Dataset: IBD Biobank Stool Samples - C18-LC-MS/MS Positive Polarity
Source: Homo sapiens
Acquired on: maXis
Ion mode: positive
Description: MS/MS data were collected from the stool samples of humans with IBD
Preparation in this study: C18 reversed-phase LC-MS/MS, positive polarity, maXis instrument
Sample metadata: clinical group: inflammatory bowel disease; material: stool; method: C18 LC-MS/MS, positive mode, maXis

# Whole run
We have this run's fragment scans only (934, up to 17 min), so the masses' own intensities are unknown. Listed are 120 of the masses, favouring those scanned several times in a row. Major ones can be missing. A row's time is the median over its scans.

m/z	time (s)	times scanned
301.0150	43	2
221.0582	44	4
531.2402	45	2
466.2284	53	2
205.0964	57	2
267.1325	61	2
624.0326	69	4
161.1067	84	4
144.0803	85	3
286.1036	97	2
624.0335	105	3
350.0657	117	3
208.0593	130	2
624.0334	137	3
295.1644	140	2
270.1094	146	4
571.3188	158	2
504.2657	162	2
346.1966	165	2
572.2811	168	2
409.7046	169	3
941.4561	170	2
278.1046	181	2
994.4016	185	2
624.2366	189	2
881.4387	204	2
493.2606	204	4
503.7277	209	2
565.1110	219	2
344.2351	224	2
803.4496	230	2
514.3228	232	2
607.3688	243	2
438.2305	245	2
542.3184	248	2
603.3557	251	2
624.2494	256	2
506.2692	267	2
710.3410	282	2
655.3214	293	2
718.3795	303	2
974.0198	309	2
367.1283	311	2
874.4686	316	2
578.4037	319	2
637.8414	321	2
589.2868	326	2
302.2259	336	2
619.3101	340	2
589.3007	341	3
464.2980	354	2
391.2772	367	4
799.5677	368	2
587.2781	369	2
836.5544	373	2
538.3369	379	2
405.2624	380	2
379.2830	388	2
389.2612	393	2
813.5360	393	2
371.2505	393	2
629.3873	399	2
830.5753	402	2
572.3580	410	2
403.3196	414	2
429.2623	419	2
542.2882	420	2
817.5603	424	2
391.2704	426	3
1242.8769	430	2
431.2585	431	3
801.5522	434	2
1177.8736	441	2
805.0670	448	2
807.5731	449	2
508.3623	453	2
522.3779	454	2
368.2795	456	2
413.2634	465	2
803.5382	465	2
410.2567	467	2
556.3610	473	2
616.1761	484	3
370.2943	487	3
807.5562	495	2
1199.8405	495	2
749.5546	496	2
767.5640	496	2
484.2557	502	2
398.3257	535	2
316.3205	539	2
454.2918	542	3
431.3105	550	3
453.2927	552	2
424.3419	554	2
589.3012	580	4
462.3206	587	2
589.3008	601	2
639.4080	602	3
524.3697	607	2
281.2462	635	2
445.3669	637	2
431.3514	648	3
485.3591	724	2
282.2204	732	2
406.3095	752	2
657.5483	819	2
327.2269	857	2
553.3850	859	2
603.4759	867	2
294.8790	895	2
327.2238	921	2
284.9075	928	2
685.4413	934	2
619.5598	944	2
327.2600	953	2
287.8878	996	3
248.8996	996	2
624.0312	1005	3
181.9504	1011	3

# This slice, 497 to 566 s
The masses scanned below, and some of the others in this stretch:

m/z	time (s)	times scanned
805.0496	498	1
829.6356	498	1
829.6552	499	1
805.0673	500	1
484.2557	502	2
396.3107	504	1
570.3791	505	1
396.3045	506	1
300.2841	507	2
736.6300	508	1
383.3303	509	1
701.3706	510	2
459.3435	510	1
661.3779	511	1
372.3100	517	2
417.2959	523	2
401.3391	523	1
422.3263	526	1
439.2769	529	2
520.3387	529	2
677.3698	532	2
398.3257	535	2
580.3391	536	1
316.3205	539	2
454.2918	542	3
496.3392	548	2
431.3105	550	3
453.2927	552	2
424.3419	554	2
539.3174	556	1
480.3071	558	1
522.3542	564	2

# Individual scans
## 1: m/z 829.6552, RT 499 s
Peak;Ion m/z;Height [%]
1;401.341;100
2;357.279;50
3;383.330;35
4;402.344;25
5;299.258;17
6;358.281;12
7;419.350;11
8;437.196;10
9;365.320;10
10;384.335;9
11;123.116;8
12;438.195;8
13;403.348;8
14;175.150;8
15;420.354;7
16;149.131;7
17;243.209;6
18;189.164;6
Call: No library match. No formula scored well. Small ions: 123.116 C9H15+.

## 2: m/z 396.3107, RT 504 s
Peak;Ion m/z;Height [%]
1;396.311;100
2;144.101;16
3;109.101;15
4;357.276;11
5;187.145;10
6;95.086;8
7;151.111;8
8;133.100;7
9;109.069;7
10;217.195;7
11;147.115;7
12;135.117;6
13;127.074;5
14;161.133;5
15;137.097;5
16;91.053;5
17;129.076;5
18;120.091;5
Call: Composition C23H42NO4+; not identified further.

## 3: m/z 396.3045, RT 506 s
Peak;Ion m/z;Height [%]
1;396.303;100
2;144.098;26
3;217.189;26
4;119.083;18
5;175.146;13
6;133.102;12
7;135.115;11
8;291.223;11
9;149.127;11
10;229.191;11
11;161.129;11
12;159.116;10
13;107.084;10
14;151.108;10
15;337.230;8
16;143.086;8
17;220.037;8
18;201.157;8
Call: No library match. No formula scored well. Mass differences fit C3H9N to 337.230. Small ions: 159.116 C12H15+, 149.127 C6H17N2O2+.

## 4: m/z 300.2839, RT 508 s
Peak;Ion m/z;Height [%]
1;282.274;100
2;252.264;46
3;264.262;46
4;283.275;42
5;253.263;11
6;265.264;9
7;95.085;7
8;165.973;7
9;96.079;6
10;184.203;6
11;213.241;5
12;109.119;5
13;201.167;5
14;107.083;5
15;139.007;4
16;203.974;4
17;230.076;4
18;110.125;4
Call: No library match. No formula scored well. Mass differences fit H2O to 282.274, 2 H2O to 264.262. Small ions: 95.085 C7H11+.

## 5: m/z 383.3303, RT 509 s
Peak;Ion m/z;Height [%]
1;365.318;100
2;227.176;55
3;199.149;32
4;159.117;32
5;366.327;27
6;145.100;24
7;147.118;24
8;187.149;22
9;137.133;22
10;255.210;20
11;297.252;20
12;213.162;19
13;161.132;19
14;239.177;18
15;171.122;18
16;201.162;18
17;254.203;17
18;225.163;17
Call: Ion C27H43O+, likely [M+H-2H2O]+ of C27H46O3; structure open. Confidence 0.75.
Structure candidates for C27H46O3 [M+H-2H2O]+, most likely first:
- CC(C)=CCCC(C)C1CCC2C3C(O)CC4CC(O)CCC4(C)C3CC(O)C12C 0.10
- something else 0.90
Fragment ions:
- 366.327 = C27H42+•
- 365.318 = C27H41+
- 255.210 = C19H27+
- 254.203 = C19H26+•
- 239.177 = C18H23+
- 225.163 = C17H21+
- 213.162 = C16H21+
- 201.162 = C15H21+
- 161.132 = C12H17+
- 145.100 = C11H13+
- 137.133 = C10H17+

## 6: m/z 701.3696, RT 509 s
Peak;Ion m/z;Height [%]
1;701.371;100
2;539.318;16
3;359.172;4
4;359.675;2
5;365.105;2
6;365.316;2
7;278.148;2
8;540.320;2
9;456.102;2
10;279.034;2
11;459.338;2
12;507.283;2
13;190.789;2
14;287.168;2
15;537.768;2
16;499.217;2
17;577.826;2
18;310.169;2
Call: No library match. Formula candidates: C41H48F3N4O3+, score 0.47. Mass differences fit C6H10O5 to 539.318.

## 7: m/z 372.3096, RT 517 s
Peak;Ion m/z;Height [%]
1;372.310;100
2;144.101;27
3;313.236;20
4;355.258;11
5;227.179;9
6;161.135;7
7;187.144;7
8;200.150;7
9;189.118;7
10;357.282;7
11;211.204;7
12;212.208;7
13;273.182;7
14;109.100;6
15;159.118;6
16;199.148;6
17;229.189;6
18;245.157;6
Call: Best ion formula, uncertain: C21H42NO4+.

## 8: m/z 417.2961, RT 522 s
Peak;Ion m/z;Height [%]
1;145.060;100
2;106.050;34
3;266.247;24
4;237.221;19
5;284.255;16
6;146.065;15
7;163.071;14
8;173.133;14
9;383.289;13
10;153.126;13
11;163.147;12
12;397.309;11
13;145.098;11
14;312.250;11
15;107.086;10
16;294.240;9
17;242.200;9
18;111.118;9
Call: Ion C21H41N2O6+, likely [M+H]+ of C21H40N2O6; structure open. Confidence 0.91.
Structure candidates for C21H40N2O6 [M+H]+, most likely first:
- CCCCCCCCCCCCCC(O)CC(=O)NCC(=O)NC(CO)C(=O)O (in silico) 0.13
- CC(C)CCCCCCCCCCC(O)CC(=O)NCC(=O)NC(CO)C(=O)O (in silico) 0.07
- something else 0.80
Fragment ions:
- 294.240 = C18H32NO2+
- 284.255 = C17H34NO2+
- 266.247 = C17H32NO+
- 237.221 = C16H29O+
- 163.147 = C12H19+
- 163.071 = C5H11N2O4+
- 153.126 = C10H17O+
- 145.060 = C5H9N2O3+
- 107.086 = C8H11+
- 106.050 = C3H8NO3+

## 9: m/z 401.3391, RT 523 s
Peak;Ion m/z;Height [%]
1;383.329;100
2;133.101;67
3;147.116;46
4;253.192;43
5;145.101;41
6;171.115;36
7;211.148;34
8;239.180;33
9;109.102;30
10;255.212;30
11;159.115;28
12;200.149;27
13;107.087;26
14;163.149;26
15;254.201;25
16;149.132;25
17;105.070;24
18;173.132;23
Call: Best ion formula, uncertain: C27H45O2+. Confidence 0.89.
Structure candidates for C27H44O2 [M+H]+, most likely first:
- CC(C)CC=CC(C)C1C(O)CC2C3CC=C4CC(O)CCC4(C)C3CCC21C 0.18
- CC(C)CC=CC(C)C1CCC2C3CC=C4CC(O)CCC4(C)C3C(O)CC12C 0.17
- CC(C)CC=CC(C)C1CCC2=C3C(O)CC4CC(O)CCC4(C)C3CCC21C 0.05
- alfacalcidol, C=C1C(=CC=C2CCCC3(C)C2CCC3C(C)CCCC(C)C)CC(O)CC1O 0.03
- something else 0.57
Fragment ions:
- 383.329 = C27H43O+
- 254.201 = C19H26+•
- 211.148 = C16H19+
- 173.132 = C13H17+
- 171.115 = C13H15+
- 149.132 = C11H17+
- 147.116 = C11H15+
- 145.101 = C11H13+
- 133.101 = C10H13+
- 105.070 = C8H9+

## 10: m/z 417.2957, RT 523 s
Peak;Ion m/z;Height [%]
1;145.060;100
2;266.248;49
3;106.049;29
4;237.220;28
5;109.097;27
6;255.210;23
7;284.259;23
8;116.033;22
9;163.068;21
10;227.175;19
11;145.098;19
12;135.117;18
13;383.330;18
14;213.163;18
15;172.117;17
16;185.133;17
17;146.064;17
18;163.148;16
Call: Ion C21H41N2O6+, likely [M+H]+ of C21H40N2O6; structure open. This scan alone may not settle the call. Confidence 0.90.
Structure candidates for C21H40N2O6 [M+H]+, most likely first:
- CCCCCCCCCCCCCC(O)CC(=O)NCC(=O)NC(CO)C(=O)O (in silico) 0.10
- CC(C)CCCCCCCCCCC(O)CC(=O)NCC(=O)NC(CO)C(=O)O (in silico) 0.06
- something else 0.84
Fragment ions:
- 266.248 = C17H32NO+
- 255.210 = C19H27+
- 237.220 = C16H29O+
- 227.175 = C12H23N2O2+
- 213.163 = C16H21+
- 185.133 = C14H17+
- 163.148 = C12H19+
- 145.060 = C5H9N2O3+
- 135.117 = C10H15+
- 116.033 = C4H6NO3+
- 106.049 = C3H8NO3+

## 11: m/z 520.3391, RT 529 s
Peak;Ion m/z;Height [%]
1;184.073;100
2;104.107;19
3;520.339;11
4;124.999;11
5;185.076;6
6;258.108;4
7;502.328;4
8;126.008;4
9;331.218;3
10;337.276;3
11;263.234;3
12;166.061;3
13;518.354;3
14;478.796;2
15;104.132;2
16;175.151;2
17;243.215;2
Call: lysophosphatidylcholine; LPC 18:2; C26H50NO7P; [M+H]+.
Fragment ions:
- 520.339 = C26H51NO7P+ (precursor)
- 502.328 = C26H49NO6P+
- 258.108 = C8H21NO6P+
- 184.073 = C5H15NO4P+
- 124.999 = C2H6O4P+
- 104.107 = C5H14NO+

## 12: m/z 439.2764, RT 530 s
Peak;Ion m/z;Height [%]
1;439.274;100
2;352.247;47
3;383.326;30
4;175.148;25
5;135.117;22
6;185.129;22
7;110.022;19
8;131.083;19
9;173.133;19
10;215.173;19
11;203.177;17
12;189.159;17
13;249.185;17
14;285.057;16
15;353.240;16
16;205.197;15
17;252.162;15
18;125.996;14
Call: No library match. No formula scored well. Small ions: 173.133 C13H17+.

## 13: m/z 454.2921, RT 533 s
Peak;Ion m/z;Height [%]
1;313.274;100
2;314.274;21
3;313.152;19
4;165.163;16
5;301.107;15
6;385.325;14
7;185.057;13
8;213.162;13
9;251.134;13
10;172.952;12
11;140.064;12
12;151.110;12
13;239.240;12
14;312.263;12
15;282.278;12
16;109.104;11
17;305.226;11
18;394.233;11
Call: Level 3: LPE 16:0 | C21H44NO7P | [M+H]+.
Fragment ions:
- 394.233 = C18H37NO6P+
- 313.274 = C19H37O3+
- 282.278 = C18H36NO+
- 213.162 = C16H21+
- 185.057 = C5H14O5P+
- 165.163 = C12H21+
- 151.110 = C10H15O+

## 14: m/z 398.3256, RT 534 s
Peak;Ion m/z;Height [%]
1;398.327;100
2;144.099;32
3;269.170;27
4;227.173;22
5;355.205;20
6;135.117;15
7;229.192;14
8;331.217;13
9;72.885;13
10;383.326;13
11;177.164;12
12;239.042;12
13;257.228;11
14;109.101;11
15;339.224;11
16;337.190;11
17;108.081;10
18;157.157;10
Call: Best ion formula, uncertain: C23H44NO4+. Much of the strong signal is not assigned to this ion.

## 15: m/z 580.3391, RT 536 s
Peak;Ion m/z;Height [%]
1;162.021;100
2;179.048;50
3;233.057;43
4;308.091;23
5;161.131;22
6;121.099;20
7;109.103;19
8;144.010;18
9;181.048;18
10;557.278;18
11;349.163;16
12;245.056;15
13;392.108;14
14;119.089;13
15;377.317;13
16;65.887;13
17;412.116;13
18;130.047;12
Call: Ion C30H50N3O6S+, likely [M+H]+ of C30H49N3O6S; structure open. Confidence 0.76.
Structure candidates for C30H49N3O6S [M+H]+, most likely first:
- CC(C)=CCCC(C)=CCCC(C)=CCCC(C)=CCSCC(NC(=O)CCC(N)C(=O)O)C(=O)NCC(=O)O 0.44
- CC(C)=CCCC(C)=CCCC(C)=CCCC(C)=CCNC(CCC(=O)NC(CS)C(=O)NCC(=O)O)C(=O)O 0.17
- something else 0.39
Fragment ions:
- 349.163 = C19H25O6+
- 245.056 = C12H9N2O4+
- 162.021 = C5H8NO3S+
- 161.131 = C12H17+
- 144.010 = C5H6NO2S+
- 119.089 = C6H15S+

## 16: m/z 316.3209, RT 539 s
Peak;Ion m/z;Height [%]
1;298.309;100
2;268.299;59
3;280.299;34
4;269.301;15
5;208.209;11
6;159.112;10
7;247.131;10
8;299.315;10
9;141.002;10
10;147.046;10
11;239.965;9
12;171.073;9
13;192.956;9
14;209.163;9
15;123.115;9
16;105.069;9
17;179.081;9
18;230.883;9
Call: Composition C19H42NO2+; not identified further. Confidence 0.93.
Fragment ions:
- 298.309 = C19H40NO+
- 280.299 = C19H38N+
- 268.299 = C18H38N+

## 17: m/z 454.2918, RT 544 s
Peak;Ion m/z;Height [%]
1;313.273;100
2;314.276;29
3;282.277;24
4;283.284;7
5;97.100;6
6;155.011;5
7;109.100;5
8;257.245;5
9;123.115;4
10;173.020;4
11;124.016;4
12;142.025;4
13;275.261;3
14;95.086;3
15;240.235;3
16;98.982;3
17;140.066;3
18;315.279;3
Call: LPE 16:0, C21H44NO7P, [M+H]+; lysophosphatidylethanolamine by its class-specific fragments.
Fragment ions:
- 313.273 = C19H37O3+
- 282.277 = C18H36NO+
- 173.020 = C3H10O6P+
- 124.016 = C2H7NO3P+
- 97.100 = C7H13+

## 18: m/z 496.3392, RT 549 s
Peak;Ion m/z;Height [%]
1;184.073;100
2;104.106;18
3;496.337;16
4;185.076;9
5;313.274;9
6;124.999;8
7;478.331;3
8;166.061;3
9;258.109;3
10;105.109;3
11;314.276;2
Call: Level 3: LPC 16:0 | C24H50NO7P | [M+H]+.
Fragment ions:
- 496.337 = C24H51NO7P+ (precursor)
- 313.274 = C19H37O3+
- 184.073 = C5H15NO4P+
- 124.999 = C2H6O4P+
- 104.106 = C5H14NO+

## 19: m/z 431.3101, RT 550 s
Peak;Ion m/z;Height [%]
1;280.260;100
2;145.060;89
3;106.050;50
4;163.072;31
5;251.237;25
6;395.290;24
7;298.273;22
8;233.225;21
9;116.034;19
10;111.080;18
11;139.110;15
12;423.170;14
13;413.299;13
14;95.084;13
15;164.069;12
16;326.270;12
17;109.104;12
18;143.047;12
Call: [M+H]+ of C22H42N2O6; a weak lead is N-3-hydroxy-13-methyl-hexadecanoyl glycyl-serine, CC(C)CCCCCCCCCCCC(O)CC(=O)NCC(=O)NC(CO)C(=O)O or something close to it. Confidence 0.61.
Fragment ions:
- 413.299 = C22H41N2O5+
- 395.290 = C22H39N2O4+
- 298.273 = C18H36NO2+
- 280.260 = C18H34NO+
- 251.237 = C17H31O+
- 233.225 = C17H29+
- 164.069 = C9H10NO2+
- 145.060 = C5H9N2O3+
- 143.047 = C10H7O+
- 139.110 = C9H15O+
- 116.034 = C4H6NO3+
- 111.080 = C7H11O+
- 106.050 = C3H8NO3+

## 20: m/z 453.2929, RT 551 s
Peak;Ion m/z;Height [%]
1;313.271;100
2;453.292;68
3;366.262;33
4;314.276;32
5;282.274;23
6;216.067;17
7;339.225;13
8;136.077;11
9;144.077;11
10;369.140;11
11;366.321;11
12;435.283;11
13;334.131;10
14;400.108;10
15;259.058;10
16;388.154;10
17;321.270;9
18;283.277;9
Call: Appears at about the same time as scan 19, and together they fit one molecule, C22H42N2O6, as [M+H]+ there and [M+Na]+ here. [M+Na]+ of C22H42N2O6; a weak lead is N-3-hydroxy-13-methyl-hexadecanoyl glycyl-serine, CC(C)CCCCCCCCCCCC(O)CC(=O)NCC(=O)NC(CO)C(=O)O or something close to it. Another ion of the same compound would help confirm this. Confidence 0.54.
Fragment ions:
- 453.292 = C22H42N2NaO6+ (precursor)
- 435.283 = C22H40N2NaO5+
- 313.271 = C19H37O3+
- 144.077 = C8H11NNa+

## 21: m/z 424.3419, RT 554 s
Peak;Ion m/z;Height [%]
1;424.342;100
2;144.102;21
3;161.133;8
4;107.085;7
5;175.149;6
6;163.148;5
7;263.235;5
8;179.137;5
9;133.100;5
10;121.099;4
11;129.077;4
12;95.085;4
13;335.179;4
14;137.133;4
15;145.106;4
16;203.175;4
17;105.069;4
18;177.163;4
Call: Best ion formula, uncertain: C25H46NO4+. Confidence 0.60.
Fragment ions:
- 424.342 = C25H46NO4+ (precursor)
- 263.235 = C18H31O+
- 177.163 = C13H21+
- 163.148 = C12H19+
- 161.133 = C12H17+
- 133.100 = C10H13+
- 107.085 = C8H11+
- 105.069 = C8H9+
- 95.085 = C7H11+

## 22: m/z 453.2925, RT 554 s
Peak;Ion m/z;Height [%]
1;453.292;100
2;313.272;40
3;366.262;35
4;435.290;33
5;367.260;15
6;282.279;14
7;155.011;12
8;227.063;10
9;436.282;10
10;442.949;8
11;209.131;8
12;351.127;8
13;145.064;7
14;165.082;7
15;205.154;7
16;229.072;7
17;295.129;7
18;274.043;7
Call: Appears at about the same time as scan 19, and together they fit one molecule, C22H42N2O6, as [M+H]+ there and [M+Na]+ here. The ion is then C22H42N2NaO6+.

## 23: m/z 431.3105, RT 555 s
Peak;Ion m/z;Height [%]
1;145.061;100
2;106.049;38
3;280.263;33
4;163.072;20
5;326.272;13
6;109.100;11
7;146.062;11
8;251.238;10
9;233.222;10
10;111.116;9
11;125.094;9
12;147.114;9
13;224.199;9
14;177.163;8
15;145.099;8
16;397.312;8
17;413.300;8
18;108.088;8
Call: Ion C22H43N2O6+, likely [M+H]+ of C22H42N2O6; structure open. Confidence 0.98. Class: Carboxylic acids and derivatives.
Fragment ions:
- 413.300 = C22H41N2O5+
- 280.263 = C18H34NO+
- 233.222 = C12H29N2O2+
- 224.199 = C14H26NO+
- 177.163 = C13H21+
- 163.072 = C5H11N2O4+
- 145.061 = C5H9N2O3+
- 111.116 = C8H15+
- 109.100 = C8H13+
- 106.049 = C3H8NO3+

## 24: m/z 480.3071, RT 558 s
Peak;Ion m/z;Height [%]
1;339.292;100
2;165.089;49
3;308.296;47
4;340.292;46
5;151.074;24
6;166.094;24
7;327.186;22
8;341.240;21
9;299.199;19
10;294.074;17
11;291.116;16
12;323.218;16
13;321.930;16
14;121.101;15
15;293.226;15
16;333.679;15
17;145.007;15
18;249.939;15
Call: Best ion formula, uncertain: C23H47NO7P+. This spectrum alone may not be enough to confirm it.

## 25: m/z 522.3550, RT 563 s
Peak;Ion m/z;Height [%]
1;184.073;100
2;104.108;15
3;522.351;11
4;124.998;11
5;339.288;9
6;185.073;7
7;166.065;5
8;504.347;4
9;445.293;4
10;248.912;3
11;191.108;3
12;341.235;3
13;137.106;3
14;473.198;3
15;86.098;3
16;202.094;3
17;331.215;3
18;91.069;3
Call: Composition C26H53NO7P+; not identified further. Confidence 0.97. Class: Glycerophospholipids. This scan alone may not settle the call.
Fragment ions:
- 522.351 = C26H53NO7P+ (precursor)
- 339.288 = C21H39O3+
- 184.073 = C5H15NO4P+
- 166.065 = C12H8N+

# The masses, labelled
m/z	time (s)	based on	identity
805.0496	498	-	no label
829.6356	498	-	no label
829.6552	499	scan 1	no label
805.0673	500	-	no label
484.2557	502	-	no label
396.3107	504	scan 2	probably C23H42NO4+
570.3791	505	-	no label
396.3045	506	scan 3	no label
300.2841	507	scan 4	no label
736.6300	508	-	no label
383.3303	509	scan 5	probably C27H46O3 [M+H-2H2O]+
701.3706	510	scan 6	no label
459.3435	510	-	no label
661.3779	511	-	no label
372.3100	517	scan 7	tentatively C21H42NO4+
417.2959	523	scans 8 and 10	probably C21H40N2O6 [M+H]+
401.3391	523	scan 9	tentatively C27H45O2+
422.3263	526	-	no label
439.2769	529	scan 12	no label
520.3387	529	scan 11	LPC 18:2, C26H50NO7P [M+H]+
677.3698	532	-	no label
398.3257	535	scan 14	tentatively C23H44NO4+ (the spectrum may be mixed)
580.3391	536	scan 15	probably C30H49N3O6S [M+H]+
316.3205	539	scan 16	C19H42NO2+
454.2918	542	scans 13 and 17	LPE 16:0, C21H44NO7P [M+H]+
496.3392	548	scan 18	LPC 16:0, C24H50NO7P [M+H]+
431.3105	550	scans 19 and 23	tentatively N-3-hydroxy-13-methyl-hexadecanoyl glycyl-serine or an isomer, C22H42N2O6 [M+H]+
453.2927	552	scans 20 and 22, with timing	probably [M+Na]+ of the molecule that gives 431.3105 (C22H42N2O6)
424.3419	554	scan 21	tentatively C25H46NO4+
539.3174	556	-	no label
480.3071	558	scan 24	tentatively C23H47NO7P+
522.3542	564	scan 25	probably C26H53NO7P+

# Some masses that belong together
- At 550 s, 2 masses probably come from one molecule, tentatively N-3-hydroxy-13-methyl-hexadecanoyl glycyl-serine or an isomer (C22H42N2O6): 431.3105 [M+H]+ and 453.2927 [M+Na]+.